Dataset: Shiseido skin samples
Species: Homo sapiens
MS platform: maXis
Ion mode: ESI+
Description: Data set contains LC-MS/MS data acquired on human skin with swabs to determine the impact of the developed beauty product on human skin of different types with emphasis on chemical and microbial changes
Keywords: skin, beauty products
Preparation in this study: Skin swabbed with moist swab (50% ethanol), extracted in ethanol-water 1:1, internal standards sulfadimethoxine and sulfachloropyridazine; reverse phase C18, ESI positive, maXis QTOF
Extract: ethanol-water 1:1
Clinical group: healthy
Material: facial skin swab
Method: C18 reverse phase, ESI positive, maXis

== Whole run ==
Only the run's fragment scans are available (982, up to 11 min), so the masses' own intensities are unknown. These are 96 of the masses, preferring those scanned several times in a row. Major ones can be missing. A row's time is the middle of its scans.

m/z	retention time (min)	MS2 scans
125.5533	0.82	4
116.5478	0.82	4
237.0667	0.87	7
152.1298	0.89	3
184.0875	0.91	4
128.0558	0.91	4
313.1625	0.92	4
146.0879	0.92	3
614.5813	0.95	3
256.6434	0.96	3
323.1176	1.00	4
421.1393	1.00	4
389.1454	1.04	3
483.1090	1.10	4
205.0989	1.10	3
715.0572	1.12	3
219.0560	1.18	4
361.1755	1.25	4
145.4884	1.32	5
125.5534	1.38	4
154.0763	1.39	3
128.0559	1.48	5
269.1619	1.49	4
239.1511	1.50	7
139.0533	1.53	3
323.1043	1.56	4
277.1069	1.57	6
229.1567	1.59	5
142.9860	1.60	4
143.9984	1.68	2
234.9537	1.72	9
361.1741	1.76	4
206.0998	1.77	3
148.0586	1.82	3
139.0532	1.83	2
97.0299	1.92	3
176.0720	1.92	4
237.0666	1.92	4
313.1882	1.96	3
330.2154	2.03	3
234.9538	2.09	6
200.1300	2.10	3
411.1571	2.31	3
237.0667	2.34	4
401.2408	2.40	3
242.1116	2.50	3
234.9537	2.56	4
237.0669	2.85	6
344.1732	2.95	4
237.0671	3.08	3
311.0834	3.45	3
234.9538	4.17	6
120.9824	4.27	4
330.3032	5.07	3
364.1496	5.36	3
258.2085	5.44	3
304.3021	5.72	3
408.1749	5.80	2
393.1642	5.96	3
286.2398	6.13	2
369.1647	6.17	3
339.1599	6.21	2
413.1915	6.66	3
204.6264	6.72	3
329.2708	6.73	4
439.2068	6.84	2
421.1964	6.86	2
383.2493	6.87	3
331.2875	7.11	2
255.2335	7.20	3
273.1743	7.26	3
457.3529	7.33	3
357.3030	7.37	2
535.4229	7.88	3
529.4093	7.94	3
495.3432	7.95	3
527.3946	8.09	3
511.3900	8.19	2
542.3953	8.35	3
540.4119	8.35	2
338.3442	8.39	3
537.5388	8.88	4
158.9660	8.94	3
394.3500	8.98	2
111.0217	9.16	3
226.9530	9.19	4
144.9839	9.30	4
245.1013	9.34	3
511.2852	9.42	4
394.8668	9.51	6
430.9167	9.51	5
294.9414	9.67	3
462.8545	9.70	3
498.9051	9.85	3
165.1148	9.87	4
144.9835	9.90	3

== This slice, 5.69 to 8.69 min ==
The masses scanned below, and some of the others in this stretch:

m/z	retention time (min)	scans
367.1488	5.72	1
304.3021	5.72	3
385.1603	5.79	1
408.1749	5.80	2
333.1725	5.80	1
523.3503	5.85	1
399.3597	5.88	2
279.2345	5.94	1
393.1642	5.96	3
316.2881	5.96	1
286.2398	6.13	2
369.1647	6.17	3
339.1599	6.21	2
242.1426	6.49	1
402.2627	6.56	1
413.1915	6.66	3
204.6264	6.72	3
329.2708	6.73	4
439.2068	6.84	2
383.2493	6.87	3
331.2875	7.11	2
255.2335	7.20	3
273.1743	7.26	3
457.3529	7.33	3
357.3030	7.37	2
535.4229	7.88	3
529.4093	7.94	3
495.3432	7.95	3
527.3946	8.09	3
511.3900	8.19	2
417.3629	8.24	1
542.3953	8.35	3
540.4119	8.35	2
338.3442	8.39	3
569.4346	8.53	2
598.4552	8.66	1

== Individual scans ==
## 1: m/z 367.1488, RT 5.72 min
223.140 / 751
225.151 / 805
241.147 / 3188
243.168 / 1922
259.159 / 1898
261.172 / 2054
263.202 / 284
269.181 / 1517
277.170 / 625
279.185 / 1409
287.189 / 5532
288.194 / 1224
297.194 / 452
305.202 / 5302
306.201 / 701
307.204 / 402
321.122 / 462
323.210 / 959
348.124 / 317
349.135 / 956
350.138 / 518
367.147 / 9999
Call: Mass differences fit H2O to 349.135, SO3 to 287.189.

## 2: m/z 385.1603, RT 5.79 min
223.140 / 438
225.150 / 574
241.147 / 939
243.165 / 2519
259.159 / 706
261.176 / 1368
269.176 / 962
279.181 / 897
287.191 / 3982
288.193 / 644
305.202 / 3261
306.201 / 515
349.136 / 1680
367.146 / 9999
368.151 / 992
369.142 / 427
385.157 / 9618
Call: Mass differences fit 2 H2O to 349.136, SO3 to 305.202.

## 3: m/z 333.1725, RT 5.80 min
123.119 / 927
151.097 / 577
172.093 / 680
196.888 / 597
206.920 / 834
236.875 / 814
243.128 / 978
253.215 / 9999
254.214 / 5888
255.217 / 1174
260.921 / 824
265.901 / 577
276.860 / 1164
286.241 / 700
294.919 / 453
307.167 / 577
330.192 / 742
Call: [M+Na]+ of C14H30O5S; a weak lead is C12-ae1s (tentative), CCCCCCCCCCCCOCCOS(=O)(=O)O or something close to it. Likely class: Organic sulfuric acids and derivatives. This scan alone may not settle the call.
Peaks:
253.215 C14H30NaO2+ loss of SO3
151.097 C6H15O4+ loss of C8H15NaOS
123.119 C9H15+

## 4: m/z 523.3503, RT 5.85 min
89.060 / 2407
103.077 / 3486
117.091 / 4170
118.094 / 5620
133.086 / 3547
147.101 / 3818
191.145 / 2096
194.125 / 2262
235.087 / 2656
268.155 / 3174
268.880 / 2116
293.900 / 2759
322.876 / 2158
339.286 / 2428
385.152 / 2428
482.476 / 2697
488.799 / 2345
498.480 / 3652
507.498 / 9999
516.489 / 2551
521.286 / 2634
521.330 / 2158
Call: Small ions: 103.077 C5H11O2+, 89.060 C4H9O2+.

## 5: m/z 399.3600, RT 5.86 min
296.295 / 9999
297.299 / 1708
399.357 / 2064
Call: Likely pendecamaine, CCCCCCCCCCCCCCCC(=O)NCCC[N+](C)(C)CC(=O)[O-] or a close isomer (C23H46N2O3, [M+H]+). Likely class: Carboxylic acids and derivatives.
Peaks:
399.357 C23H47N2O3+ (precursor)
296.295 C19H38NO+ loss of C4H9NO2

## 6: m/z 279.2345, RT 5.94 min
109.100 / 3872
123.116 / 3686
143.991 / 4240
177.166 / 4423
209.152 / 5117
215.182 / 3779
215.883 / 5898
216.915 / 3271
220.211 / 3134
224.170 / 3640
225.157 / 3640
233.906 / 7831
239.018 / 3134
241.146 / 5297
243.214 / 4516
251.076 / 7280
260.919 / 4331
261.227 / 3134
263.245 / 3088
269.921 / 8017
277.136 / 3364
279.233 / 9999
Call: Ion formula probably C18H31O2+. This scan alone may not settle the call. Much of the strong signal is not assigned to this ion.

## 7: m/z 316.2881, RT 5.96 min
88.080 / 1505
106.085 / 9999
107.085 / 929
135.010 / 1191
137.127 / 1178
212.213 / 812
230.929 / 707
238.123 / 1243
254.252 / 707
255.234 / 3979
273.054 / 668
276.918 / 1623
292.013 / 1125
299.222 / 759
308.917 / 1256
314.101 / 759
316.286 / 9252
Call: Ion formula probably C18H38NO3+. This scan alone may not settle the call.
Peaks:
316.286 C18H38NO3+ (precursor)
255.234 C16H31O2+ loss of C2H7NO
107.085 C8H11+
106.085 C4H12NO2+
Possible structures for C18H37NO3 [M+H]+ (probability):
N,N-bis(2-hydroxyethyl)tetradecanamide, CCCCCCCCCCCCCC(=O)N(CCO)CCO, p=22%
other, p=78%

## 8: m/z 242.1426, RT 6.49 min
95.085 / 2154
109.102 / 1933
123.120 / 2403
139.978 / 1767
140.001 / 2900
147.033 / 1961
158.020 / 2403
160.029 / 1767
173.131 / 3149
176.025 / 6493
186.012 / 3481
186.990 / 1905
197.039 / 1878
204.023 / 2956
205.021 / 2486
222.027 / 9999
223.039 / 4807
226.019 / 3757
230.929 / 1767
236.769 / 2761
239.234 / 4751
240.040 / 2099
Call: Small ions: 109.102 C8H13+.

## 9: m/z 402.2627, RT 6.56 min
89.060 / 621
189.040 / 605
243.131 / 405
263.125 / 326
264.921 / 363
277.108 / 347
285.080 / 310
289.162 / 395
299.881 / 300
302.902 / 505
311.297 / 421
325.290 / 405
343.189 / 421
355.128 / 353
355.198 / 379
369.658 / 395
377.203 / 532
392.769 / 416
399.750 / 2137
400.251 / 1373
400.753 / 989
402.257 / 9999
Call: Mass differences fit C3H9N to 343.189. Small ions: 89.060 C4H9O2+.

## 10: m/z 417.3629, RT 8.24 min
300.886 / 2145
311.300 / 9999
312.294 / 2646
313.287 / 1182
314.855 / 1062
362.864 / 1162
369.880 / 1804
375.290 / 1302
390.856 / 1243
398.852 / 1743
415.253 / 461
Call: Ion formula probably C24H49O5+. This scan alone may not settle the call. Much of the strong signal is not assigned to this ion.

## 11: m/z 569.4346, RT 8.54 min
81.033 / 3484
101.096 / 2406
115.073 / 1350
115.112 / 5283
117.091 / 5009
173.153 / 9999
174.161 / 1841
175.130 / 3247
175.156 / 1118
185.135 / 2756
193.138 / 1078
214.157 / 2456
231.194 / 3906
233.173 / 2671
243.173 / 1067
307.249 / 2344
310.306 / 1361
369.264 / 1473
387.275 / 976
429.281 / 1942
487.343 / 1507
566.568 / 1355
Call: Ion formula probably C29H61O10+.
Peaks:
307.249 C16H35O5+
243.173 C17H23O+
233.173 C12H25O4+
231.194 C13H27O3+
173.153 C10H21O2+
117.091 C6H13O2+
115.112 C7H15O+
101.096 C6H13O+
81.033 C5H5O+

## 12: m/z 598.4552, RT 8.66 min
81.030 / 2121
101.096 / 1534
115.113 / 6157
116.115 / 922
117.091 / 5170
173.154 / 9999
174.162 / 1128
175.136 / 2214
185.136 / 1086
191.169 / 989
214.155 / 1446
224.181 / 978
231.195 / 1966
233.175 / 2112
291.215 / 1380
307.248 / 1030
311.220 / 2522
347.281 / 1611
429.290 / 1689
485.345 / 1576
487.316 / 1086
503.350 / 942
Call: Ion formula probably C30H64NO10+.
Peaks:
485.345 C27H49O7+
347.281 C19H39O5+
311.220 C18H31O4+
307.248 C16H35O5+
291.215 C15H31O5+
233.175 C12H25O4+
231.195 C13H27O3+
173.154 C10H21O2+
117.091 C6H13O2+
115.113 C7H15O+
101.096 C6H13O+

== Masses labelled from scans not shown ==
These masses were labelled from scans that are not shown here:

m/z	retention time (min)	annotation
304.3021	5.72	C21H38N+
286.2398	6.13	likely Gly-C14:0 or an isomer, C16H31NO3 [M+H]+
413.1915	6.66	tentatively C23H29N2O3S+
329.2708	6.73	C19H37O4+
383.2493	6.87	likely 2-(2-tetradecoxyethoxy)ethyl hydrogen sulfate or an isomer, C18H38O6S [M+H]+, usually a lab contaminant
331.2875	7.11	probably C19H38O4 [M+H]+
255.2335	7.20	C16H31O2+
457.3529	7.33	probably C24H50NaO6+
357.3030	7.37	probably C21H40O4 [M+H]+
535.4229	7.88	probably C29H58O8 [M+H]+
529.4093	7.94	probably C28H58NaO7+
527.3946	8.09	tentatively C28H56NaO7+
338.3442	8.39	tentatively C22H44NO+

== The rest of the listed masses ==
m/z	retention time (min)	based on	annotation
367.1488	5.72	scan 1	unknown
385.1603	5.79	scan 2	unknown
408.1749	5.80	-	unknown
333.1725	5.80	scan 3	tentatively C12-ae1s (tentative) or an isomer, C14H30O5S [M+Na]+, usually a lab contaminant
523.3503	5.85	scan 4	unknown
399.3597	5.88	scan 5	likely pendecamaine or an isomer, C23H46N2O3 [M+H]+, usually a lab contaminant
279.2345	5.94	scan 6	tentatively C18H31O2+ (the spectrum may be mixed)
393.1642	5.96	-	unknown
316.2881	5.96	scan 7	tentatively C18H38NO3+
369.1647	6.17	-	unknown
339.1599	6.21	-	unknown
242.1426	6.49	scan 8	unknown
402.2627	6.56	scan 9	unknown
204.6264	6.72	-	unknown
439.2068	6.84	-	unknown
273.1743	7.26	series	likely an ethoxylated polymer, one of a series with steps of C2H4O
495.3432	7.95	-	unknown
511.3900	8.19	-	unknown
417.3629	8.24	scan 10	tentatively C24H49O5+ (the spectrum may be mixed)
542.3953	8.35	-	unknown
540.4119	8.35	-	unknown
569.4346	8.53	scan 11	tentatively C29H61O10+
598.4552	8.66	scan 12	tentatively C30H64NO10+